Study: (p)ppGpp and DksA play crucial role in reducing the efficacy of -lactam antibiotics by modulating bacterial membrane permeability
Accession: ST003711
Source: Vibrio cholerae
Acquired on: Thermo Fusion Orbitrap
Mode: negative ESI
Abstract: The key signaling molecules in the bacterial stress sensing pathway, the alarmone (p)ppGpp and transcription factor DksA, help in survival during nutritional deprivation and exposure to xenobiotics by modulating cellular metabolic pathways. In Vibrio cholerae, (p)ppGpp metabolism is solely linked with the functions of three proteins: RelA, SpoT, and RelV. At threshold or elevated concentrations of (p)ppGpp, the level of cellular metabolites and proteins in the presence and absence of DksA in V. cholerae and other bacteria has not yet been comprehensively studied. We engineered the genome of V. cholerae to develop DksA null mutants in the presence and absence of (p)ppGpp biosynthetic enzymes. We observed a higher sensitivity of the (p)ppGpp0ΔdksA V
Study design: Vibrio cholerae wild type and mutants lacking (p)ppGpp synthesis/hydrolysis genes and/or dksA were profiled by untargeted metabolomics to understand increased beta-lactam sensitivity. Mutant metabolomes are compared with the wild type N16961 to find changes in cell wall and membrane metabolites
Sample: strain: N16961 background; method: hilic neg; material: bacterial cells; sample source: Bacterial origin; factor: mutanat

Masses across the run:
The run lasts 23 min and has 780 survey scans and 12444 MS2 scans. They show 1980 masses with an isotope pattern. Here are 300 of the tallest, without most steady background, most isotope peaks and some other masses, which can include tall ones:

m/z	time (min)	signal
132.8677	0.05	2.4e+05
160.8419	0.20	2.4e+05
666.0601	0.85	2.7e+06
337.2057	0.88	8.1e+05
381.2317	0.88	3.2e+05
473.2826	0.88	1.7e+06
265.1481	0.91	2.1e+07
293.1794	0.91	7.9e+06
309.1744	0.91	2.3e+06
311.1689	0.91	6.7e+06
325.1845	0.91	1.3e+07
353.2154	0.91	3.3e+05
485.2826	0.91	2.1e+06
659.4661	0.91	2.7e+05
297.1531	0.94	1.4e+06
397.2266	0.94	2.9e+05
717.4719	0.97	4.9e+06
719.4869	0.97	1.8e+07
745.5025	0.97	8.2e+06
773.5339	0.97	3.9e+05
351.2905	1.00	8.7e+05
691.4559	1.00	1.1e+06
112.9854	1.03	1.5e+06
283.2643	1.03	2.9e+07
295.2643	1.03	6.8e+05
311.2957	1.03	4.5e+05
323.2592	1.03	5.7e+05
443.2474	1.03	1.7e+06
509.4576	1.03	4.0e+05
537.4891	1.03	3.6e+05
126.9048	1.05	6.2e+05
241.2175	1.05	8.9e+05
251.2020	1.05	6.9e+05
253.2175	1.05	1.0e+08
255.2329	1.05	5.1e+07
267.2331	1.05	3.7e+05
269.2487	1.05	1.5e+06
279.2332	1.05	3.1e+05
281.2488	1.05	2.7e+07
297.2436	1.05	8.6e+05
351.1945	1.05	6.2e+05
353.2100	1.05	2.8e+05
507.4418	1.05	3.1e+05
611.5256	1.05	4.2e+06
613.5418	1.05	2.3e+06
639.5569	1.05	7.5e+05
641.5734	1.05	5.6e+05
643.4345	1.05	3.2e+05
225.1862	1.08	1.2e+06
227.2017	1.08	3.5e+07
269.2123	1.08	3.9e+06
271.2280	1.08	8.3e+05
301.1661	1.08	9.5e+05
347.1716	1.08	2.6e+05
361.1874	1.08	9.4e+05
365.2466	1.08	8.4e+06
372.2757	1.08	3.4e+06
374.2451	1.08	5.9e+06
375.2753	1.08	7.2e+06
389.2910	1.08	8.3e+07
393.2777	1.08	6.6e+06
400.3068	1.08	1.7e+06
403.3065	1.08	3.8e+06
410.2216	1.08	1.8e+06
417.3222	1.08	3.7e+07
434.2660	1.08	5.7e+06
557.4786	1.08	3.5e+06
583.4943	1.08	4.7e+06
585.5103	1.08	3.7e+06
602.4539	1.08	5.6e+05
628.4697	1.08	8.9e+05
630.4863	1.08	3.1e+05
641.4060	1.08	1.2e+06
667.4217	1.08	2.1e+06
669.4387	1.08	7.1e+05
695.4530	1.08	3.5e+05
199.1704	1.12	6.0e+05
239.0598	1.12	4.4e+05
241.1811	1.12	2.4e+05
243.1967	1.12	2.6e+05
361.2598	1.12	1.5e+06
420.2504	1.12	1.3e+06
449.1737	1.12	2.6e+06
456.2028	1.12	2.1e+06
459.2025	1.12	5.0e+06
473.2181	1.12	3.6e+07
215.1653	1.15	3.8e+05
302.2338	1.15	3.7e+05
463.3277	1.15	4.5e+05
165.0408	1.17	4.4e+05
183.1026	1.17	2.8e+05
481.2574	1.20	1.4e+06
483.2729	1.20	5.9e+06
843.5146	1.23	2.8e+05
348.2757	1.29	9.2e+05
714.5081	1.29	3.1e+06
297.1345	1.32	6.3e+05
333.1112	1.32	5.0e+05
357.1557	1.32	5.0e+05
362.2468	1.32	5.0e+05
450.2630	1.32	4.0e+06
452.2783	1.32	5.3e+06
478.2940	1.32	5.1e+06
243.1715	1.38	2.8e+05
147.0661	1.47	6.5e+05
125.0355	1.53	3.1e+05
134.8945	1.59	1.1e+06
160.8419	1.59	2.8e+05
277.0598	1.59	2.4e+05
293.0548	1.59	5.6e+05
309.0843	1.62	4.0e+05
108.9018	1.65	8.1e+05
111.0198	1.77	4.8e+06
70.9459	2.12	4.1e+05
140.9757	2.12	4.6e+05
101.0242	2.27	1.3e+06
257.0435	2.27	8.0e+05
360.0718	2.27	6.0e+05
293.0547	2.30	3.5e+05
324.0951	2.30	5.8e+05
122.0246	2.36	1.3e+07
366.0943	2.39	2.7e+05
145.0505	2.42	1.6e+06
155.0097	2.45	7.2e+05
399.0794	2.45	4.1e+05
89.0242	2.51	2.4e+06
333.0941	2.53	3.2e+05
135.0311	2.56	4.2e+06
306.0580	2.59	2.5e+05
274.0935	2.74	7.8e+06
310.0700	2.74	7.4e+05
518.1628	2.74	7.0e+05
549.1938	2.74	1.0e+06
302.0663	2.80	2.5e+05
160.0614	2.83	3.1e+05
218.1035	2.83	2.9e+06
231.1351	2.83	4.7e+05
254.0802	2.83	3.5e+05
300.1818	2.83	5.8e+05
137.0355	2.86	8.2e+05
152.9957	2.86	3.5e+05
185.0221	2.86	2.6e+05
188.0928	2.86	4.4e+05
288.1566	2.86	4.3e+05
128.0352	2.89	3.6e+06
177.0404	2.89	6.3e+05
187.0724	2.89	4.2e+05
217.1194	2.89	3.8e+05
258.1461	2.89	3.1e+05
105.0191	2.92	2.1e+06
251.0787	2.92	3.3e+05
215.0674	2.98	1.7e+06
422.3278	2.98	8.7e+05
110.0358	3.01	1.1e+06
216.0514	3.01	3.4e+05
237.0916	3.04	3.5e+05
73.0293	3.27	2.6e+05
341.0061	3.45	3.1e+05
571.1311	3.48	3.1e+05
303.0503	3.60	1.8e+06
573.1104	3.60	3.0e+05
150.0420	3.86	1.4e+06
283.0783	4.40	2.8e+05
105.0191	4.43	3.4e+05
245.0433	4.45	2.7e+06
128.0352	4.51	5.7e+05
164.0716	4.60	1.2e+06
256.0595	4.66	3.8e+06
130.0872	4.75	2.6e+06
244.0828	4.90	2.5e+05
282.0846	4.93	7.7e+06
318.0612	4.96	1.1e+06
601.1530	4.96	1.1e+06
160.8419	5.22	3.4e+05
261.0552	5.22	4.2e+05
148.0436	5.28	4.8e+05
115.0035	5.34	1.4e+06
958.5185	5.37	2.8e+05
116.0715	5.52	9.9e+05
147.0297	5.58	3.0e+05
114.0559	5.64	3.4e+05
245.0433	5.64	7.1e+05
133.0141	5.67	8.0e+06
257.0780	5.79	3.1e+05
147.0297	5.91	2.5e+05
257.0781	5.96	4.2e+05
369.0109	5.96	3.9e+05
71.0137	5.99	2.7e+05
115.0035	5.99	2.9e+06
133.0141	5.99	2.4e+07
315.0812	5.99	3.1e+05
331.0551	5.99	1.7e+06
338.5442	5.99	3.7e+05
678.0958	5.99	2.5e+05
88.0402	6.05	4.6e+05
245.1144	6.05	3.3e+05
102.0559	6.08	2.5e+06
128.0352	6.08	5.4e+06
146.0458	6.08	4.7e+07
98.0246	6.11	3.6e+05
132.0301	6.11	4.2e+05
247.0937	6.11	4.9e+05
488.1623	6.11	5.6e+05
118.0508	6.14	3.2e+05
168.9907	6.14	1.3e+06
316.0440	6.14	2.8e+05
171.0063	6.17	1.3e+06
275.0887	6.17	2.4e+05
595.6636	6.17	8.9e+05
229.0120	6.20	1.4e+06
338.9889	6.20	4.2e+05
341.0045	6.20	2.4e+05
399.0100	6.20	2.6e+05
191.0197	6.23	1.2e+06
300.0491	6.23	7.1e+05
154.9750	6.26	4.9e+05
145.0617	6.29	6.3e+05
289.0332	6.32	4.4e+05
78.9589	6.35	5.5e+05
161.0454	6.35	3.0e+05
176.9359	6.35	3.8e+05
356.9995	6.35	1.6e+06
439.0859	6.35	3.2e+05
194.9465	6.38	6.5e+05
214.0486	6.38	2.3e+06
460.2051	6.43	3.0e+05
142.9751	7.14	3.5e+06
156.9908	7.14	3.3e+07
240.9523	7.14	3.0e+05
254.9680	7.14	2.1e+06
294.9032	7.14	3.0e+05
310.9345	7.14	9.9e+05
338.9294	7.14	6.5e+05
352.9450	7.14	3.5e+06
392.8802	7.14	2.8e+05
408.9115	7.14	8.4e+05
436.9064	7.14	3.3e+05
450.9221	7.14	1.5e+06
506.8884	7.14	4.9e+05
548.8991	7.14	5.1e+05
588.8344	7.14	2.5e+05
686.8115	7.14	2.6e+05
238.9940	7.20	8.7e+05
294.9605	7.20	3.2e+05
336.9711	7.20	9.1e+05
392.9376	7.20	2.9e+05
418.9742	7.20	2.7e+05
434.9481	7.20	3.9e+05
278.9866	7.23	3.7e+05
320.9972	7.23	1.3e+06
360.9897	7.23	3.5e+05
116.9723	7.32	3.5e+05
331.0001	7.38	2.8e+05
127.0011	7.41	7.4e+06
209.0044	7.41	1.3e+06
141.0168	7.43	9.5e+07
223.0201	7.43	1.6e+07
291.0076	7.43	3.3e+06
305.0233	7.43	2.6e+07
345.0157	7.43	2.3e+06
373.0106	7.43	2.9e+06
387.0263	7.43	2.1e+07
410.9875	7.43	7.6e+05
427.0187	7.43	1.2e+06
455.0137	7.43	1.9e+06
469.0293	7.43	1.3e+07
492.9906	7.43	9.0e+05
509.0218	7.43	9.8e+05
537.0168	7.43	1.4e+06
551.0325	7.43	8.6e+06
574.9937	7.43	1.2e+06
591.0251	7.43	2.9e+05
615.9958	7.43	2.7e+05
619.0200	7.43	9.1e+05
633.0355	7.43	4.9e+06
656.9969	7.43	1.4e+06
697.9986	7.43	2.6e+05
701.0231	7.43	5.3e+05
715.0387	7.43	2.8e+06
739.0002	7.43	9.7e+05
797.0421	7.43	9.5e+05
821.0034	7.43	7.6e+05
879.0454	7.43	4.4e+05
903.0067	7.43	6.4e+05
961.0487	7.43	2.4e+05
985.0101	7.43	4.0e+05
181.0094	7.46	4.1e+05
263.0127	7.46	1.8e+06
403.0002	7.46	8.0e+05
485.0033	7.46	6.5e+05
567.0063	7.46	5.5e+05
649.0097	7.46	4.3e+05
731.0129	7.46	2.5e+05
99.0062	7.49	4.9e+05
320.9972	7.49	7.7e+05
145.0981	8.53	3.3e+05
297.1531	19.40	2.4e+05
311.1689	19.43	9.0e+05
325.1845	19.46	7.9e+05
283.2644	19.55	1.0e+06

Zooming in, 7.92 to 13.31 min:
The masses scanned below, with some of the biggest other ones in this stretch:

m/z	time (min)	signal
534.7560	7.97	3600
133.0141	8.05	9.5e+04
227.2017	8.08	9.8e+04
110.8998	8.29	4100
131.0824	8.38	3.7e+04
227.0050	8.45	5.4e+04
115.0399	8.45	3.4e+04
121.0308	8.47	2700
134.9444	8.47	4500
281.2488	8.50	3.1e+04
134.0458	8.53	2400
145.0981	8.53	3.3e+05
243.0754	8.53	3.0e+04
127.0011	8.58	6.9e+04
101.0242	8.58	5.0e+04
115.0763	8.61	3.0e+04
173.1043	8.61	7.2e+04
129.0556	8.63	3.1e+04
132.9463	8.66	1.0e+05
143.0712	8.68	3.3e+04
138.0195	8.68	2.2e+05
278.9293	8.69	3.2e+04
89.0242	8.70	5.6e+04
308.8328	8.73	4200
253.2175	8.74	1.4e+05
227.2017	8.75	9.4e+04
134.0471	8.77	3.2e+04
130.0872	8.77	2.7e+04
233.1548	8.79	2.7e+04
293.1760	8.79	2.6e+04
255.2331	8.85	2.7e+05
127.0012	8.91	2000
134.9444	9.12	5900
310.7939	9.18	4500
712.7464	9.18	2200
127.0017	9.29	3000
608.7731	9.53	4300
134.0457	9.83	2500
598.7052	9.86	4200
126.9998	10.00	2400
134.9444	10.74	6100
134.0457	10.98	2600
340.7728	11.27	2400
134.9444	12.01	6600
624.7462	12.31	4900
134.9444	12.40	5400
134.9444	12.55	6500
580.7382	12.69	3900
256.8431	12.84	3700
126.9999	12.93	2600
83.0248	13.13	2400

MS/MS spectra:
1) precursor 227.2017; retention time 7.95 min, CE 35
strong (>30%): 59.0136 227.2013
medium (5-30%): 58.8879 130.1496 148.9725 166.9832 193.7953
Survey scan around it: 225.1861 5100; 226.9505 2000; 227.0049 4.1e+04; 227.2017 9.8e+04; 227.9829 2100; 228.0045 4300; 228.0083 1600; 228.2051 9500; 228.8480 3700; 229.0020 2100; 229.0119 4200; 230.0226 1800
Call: The ion is C14H27O2-. Likely class: Fatty Acyls.
Assigned peaks:
227.2013 = precursor
59.0136 = C2H3O2-

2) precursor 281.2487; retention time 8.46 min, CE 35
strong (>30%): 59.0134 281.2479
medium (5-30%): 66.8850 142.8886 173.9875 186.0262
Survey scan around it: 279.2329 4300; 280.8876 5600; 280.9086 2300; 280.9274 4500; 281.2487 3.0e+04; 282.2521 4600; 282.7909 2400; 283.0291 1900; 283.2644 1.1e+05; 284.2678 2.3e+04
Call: The ion is C18H33O2-.
Structure candidates for C18H34O2 [M-H]-, most likely first:
11E-Hexadecenyl acetate, CCCCC=CCCCCCCCCCCOC(C)=O, p=0.05
7-Hexadecenyl acetate, CCCCCCCCC=CCCCCCCOC(C)=O, p=0.05
not listed, p=0.90
Assigned peaks:
281.2479 = precursor
59.0134 = C2H3O2-

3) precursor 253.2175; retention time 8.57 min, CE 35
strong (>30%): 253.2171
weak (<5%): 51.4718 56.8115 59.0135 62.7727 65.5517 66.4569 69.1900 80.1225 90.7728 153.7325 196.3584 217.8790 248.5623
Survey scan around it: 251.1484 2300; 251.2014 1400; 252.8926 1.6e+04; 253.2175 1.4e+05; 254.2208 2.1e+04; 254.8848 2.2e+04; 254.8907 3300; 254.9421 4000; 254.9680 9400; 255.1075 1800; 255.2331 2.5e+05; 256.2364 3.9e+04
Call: Best ion formula, uncertain: C16H29O2-. This scan alone may not settle the call.

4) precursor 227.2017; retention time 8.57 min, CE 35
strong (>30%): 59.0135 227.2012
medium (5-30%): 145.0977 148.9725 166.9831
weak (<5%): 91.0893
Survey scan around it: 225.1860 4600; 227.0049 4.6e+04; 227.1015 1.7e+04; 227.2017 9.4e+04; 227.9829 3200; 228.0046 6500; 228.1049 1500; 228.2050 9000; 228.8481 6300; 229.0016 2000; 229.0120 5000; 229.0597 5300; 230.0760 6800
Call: The ion is C14H27O2-.
Assigned peaks:
227.2012 = precursor
59.0135 = C2H3O2-

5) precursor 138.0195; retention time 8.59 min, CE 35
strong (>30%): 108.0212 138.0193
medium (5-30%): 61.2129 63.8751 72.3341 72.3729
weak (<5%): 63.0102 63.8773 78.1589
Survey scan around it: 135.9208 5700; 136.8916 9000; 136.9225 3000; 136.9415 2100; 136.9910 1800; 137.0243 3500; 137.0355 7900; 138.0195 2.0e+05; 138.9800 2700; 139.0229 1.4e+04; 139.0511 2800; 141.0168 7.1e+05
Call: The ion is C6H4NO3-. This scan alone may not settle the call.

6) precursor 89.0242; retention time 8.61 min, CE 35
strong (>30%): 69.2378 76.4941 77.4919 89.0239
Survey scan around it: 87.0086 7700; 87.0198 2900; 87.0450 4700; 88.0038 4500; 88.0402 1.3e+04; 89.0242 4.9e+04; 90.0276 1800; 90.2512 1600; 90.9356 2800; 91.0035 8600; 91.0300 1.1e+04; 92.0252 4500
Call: The ion is C3H5O3-. This scan alone may not settle the call. Some main peaks are unassigned, so the spectrum may be mixed.

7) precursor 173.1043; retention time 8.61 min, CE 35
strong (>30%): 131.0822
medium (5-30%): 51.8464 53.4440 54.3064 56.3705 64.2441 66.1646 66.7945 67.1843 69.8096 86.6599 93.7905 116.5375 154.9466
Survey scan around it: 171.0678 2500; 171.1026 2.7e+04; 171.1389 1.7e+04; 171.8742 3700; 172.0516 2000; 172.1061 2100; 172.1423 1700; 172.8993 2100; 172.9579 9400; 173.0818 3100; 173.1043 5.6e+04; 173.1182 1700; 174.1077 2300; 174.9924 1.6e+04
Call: C6H13N4O2-; most likely C6H14N4O2 as [M-H]-. No structure assigned. This scan alone may not settle the call.
Structure candidates for C6H14N4O2 [M-H]-, most likely first:
Arginine, NC(N)=NCCCC(N)C(=O)O, p=0.14
not listed, p=0.86
Assigned peaks:
131.0822 = C5H11N2O2-

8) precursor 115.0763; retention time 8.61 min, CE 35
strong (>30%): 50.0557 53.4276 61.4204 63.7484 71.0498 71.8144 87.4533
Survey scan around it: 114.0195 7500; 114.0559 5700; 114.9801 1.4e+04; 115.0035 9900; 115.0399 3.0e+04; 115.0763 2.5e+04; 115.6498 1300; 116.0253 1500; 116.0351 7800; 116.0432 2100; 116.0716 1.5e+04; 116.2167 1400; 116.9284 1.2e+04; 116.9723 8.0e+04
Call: The ion is C6H11O2-. This scan alone may not settle the call. Some main peaks are unassigned, so the spectrum may be mixed. The spectrum may be mixed.

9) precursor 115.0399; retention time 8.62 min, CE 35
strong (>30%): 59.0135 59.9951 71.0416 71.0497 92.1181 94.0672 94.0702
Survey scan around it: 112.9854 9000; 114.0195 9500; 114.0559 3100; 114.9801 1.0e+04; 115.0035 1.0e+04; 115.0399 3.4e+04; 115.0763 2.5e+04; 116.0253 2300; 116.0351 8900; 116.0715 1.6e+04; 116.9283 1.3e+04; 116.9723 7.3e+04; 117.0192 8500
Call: Best ion formula, uncertain: C5H7O3-. Some main peaks are unassigned, so the spectrum may be mixed. The spectrum may be mixed.

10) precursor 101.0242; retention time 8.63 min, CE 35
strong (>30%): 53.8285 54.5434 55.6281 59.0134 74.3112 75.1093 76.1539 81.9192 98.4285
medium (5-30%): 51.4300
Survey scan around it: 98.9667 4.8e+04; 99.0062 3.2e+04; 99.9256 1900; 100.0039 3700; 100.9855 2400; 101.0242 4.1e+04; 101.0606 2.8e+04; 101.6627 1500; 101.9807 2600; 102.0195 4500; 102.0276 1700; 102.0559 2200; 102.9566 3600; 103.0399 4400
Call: Best ion formula, uncertain: C4H5O3-. Some main peaks are unassigned, so the spectrum may be mixed.

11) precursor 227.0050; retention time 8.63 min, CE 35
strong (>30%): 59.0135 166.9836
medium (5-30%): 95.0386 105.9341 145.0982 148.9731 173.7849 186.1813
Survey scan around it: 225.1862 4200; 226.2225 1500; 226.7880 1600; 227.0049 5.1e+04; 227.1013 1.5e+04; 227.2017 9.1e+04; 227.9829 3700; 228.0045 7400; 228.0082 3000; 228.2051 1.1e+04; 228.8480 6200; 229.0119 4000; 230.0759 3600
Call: Mass differences fit C2H4O2 to 166.9836. Candidate ion formulas, none certain: C6H11O5S2- 0.17. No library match. The spectrum may be mixed.

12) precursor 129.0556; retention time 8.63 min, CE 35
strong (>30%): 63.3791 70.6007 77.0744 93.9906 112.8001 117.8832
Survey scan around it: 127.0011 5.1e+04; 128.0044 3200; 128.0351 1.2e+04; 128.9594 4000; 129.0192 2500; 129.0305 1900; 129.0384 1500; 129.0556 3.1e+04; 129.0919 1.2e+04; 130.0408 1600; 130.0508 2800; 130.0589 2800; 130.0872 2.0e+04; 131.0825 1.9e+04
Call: The ion is C6H9O3-. This scan alone may not settle the call. Some main peaks are unassigned, so the spectrum may be mixed.

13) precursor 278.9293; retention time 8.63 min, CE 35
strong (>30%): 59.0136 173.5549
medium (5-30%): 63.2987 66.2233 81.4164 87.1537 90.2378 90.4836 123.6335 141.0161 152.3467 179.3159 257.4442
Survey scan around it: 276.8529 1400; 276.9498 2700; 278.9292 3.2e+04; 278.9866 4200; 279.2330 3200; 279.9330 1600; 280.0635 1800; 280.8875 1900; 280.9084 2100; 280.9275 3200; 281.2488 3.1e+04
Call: Reads as salt cluster ion (C4H6O8ClNaK-).

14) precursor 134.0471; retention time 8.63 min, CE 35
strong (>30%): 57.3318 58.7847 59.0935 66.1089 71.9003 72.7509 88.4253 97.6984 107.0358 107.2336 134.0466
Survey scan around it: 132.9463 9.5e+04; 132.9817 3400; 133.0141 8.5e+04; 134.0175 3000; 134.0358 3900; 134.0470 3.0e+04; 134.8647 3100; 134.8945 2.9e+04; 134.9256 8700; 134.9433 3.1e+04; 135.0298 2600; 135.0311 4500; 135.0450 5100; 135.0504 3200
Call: The ion is C5H4N5-. This scan alone may not settle the call. Some main peaks are unassigned, so the spectrum may be mixed.

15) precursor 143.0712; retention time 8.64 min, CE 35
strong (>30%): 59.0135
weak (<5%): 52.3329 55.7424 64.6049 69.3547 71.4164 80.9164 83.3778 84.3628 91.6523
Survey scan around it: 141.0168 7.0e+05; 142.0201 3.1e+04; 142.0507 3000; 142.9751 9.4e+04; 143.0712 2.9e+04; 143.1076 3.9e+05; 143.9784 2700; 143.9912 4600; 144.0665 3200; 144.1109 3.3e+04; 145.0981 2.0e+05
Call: C7H11O3-; most likely C7H12O3 as [M-H]-. No structure assigned. The spectrum may be mixed.
Assigned peaks:
59.0135 = C2H3O2-

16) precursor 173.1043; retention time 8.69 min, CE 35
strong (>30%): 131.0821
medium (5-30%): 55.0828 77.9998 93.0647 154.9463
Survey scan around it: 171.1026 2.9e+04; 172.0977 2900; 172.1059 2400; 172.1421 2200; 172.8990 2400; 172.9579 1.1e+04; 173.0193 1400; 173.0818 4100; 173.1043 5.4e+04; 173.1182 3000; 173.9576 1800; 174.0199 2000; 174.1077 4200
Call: C6H13N4O2-; most likely C6H14N4O2 as [M-H]-. No structure assigned.
Structure candidates for C6H14N4O2 [M-H]-, most likely first:
Arginine, NC(N)=NCCCC(N)C(=O)O, p=0.32
not listed, p=0.68
Assigned peaks:
131.0821 = C5H11N2O2-

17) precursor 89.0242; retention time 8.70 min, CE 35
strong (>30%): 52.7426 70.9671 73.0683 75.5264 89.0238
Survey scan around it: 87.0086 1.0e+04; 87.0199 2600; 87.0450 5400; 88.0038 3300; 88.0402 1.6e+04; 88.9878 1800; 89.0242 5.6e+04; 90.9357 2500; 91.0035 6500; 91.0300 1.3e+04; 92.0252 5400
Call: The ion is C3H5O3-. This scan alone may not settle the call. Some main peaks are unassigned, so the spectrum may be mixed.

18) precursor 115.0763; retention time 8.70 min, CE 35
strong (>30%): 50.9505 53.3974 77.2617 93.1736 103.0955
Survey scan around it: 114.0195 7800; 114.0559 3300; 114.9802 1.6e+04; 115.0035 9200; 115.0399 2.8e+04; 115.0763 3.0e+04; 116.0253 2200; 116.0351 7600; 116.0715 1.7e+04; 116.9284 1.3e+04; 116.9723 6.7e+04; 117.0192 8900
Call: Best ion formula, uncertain: C6H11O2-. This scan alone may not settle the call. Some main peaks are unassigned, so the spectrum may be mixed. The spectrum may be mixed.

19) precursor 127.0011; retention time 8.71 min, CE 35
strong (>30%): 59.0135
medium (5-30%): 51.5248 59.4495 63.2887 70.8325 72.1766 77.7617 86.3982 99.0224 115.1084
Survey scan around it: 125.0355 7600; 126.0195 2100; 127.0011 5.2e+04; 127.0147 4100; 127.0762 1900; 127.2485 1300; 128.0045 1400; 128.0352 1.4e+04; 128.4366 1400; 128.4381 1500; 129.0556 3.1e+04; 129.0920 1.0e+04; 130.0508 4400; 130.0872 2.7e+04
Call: Best ion formula, uncertain: C3H4NaO4-. This ion alone may not settle the call.
Assigned peaks:
59.0135 = C2H3O2-

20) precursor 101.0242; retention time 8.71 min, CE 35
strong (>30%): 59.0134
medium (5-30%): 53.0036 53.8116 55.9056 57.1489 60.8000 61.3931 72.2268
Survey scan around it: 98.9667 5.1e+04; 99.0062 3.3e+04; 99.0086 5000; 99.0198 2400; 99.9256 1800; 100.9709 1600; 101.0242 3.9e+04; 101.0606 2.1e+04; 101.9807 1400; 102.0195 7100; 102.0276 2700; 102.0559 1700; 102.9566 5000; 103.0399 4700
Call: The ion is C4H5O3-. This scan alone may not settle the call. Some main peaks are unassigned, so the spectrum may be mixed.

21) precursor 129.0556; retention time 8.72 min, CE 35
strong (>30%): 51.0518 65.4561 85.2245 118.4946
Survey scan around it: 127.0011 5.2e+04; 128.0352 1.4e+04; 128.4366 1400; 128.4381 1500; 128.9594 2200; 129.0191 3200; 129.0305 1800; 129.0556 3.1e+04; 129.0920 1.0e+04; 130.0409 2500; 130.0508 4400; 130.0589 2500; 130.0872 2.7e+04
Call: Best ion formula, uncertain: C6H9O3-. This scan alone may not settle the call. Some main peaks are unassigned, so the spectrum may be mixed.

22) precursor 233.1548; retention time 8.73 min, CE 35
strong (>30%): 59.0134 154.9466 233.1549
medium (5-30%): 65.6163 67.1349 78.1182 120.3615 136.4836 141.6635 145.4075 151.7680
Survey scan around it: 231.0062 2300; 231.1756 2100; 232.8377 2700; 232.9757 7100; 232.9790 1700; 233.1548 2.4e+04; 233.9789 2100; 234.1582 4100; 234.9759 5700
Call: The ion is C15H21O2-. This scan alone may not settle the call. Some main peaks are unassigned, so the spectrum may be mixed.

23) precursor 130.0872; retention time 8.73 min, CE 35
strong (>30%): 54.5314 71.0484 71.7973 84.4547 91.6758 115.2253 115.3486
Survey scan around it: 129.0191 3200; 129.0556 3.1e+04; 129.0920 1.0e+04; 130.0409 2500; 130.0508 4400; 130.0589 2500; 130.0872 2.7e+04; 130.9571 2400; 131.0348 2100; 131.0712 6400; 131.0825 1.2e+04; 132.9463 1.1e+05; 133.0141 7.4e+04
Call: The ion is C6H12NO2-. This scan alone may not settle the call. Some main peaks are unassigned, so the spectrum may be mixed.

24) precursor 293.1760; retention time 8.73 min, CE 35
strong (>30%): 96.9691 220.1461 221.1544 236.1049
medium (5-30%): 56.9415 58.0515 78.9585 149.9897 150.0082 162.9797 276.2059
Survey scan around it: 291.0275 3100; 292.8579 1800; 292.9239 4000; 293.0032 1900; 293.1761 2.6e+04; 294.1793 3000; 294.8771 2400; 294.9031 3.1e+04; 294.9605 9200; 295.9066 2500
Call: The ion is C17H25O4-. This scan alone may not settle the call. Some main peaks are unassigned, so the spectrum may be mixed.

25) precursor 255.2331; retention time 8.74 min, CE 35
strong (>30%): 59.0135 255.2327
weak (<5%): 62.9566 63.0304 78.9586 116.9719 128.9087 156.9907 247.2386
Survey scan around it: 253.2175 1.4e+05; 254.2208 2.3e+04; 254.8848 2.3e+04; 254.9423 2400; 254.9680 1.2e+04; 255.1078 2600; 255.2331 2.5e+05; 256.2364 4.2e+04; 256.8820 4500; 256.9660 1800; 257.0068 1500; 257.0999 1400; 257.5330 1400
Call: C16H31O2-; most likely C16H32O2 as [M-H]-. No structure assigned. This scan alone may not settle the call.
Structure candidates for C16H32O2 [M-H]-, most likely first:
Tetradecyl acetate, CCCCCCCCCCCCCCOC(C)=O, p=0.14
tetradecan-2-yl acetate, CCCCCCCCCCCCC(C)OC(C)=O, p=0.05
tetradecan-6-yl acetate, CCCCCCCCC(CCCCC)OC(C)=O, p=0.03
tetradecan-7-yl acetate, CCCCCCCC(CCCCCC)OC(C)=O, p=0.03
not listed, p=0.75
Assigned peaks:
255.2327 = precursor
59.0135 = C2H3O2-

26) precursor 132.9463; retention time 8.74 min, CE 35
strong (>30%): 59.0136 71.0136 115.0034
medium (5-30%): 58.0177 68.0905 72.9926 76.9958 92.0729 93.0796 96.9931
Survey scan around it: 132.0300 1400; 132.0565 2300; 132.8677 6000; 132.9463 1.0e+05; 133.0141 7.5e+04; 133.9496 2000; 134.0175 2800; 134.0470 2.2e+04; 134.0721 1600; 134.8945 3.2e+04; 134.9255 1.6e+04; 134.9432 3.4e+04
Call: Formula: undetermined. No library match.

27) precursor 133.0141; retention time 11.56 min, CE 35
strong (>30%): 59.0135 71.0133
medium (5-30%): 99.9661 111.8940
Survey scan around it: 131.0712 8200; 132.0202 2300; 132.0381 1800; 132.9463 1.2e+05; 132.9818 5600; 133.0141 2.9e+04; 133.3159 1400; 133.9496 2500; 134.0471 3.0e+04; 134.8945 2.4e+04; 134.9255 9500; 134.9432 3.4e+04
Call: The ion is C4H5O5-.
Assigned peaks:
71.0133 = C3H3O2-
59.0135 = C2H3O2-

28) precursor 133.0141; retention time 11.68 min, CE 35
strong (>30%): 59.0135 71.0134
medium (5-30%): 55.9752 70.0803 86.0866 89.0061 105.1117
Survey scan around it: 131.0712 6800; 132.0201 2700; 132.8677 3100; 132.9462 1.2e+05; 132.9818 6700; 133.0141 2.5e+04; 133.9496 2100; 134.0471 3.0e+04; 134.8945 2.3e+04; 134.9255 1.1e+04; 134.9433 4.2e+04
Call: The ion is C4H5O5-.
Assigned peaks:
71.0134 = C3H3O2-
59.0135 = C2H3O2-

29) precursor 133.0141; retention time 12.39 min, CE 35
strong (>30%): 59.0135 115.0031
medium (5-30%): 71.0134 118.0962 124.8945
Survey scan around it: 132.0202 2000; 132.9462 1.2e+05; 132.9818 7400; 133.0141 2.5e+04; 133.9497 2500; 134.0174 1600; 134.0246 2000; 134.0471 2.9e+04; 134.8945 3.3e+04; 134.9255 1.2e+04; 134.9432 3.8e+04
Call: The ion is C4H5O5-.
Assigned peaks:
115.0031 = C4H3O4-
71.0134 = C3H3O2-
59.0135 = C2H3O2-

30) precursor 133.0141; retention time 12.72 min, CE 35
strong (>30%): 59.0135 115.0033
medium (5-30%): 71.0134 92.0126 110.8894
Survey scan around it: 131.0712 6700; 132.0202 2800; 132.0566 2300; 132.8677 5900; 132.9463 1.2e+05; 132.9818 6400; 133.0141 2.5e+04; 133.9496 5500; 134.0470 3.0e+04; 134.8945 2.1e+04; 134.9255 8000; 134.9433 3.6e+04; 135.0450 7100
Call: The ion is C4H5O5-.
Assigned peaks:
115.0033 = C4H3O4-
71.0134 = C3H3O2-
59.0135 = C2H3O2-

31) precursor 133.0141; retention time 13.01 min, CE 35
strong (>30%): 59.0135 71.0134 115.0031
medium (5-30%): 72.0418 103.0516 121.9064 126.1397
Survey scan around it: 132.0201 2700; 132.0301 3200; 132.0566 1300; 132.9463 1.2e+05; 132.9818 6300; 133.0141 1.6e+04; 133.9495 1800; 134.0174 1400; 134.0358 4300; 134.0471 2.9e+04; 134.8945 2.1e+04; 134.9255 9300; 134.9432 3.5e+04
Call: The ion is C4H5O5-.
Assigned peaks:
115.0031 = C4H3O4-
71.0134 = C3H3O2-
59.0135 = C2H3O2-

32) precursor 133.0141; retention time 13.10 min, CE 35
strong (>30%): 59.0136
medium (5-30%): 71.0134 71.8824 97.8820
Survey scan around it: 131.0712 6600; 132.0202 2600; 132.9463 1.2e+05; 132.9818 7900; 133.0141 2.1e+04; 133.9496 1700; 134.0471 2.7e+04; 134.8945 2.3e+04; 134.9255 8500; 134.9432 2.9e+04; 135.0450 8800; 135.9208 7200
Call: The ion is C4H5O5-.
Assigned peaks:
71.0134 = C3H3O2-
59.0136 = C2H3O2-

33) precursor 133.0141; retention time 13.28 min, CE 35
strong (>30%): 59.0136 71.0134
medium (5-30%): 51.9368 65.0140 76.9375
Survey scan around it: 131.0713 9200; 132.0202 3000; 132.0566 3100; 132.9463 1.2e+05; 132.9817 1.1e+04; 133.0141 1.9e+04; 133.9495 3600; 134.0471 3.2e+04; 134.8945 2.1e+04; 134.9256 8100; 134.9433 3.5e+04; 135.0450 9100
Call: The ion is C4H5O5-.
Assigned peaks:
71.0134 = C3H3O2-
59.0136 = C2H3O2-

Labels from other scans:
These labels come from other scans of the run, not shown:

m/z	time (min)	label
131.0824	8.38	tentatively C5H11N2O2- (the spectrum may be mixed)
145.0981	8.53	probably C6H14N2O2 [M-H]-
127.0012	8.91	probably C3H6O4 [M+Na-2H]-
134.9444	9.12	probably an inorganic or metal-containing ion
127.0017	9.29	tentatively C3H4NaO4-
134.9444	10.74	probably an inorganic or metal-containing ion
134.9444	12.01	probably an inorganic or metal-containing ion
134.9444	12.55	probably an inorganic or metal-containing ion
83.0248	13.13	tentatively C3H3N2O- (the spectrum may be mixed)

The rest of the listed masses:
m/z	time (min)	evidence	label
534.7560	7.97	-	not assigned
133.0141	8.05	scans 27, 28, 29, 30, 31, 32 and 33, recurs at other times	C4H5O5- (perhaps background, or a peak's tail)
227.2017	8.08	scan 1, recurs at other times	C14H27O2- (perhaps background, or a peak's tail)
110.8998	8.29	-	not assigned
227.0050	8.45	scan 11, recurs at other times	not assigned (perhaps background, or a peak's tail)
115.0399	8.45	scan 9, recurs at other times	tentatively C5H7O3- (the spectrum may be mixed) (perhaps background, or a peak's tail)
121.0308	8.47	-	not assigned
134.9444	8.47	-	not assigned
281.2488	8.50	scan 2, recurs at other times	C18H33O2- (perhaps background, or a peak's tail)
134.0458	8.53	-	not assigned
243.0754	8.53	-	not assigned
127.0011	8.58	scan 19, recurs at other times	tentatively C3H4NaO4- (perhaps background, or a peak's tail)
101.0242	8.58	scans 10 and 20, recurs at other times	tentatively C4H5O3- (the spectrum may be mixed) (perhaps background, or a peak's tail)
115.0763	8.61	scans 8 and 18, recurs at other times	probably C6H11O2- (the spectrum may be mixed) (perhaps background, or a peak's tail)
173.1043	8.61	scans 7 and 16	probably C6H14N4O2 [M-H]-
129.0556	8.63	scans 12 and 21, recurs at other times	probably C6H9O3- (the spectrum may be mixed) (perhaps background, or a peak's tail)
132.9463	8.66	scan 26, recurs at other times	not assigned (perhaps background, or a peak's tail)
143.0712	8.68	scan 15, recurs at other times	probably C7H12O3 [M-H]- (the spectrum may be mixed) (perhaps background, or a peak's tail)
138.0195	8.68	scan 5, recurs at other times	probably C6H4NO3- (perhaps background, or a peak's tail)
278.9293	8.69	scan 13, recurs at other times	probably a salt cluster ion (perhaps background, or a peak's tail)
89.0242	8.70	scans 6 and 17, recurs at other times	probably C3H5O3- (the spectrum may be mixed) (perhaps background, or a peak's tail)
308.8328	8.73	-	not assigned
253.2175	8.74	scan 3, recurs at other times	tentatively C16H29O2- (perhaps background, or a peak's tail)
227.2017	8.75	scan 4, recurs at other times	C14H27O2- (perhaps background, or a peak's tail)
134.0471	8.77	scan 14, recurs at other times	probably C5H4N5- (the spectrum may be mixed) (perhaps background, or a peak's tail)
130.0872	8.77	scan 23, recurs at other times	probably C6H12NO2- (the spectrum may be mixed) (perhaps background, or a peak's tail)
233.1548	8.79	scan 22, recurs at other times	probably C15H21O2- (the spectrum may be mixed) (perhaps background, or a peak's tail)
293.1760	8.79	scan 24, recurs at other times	probably C17H25O4- (the spectrum may be mixed) (perhaps background, or a peak's tail)
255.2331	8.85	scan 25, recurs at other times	probably C16H32O2 [M-H]- (perhaps background, or a peak's tail)
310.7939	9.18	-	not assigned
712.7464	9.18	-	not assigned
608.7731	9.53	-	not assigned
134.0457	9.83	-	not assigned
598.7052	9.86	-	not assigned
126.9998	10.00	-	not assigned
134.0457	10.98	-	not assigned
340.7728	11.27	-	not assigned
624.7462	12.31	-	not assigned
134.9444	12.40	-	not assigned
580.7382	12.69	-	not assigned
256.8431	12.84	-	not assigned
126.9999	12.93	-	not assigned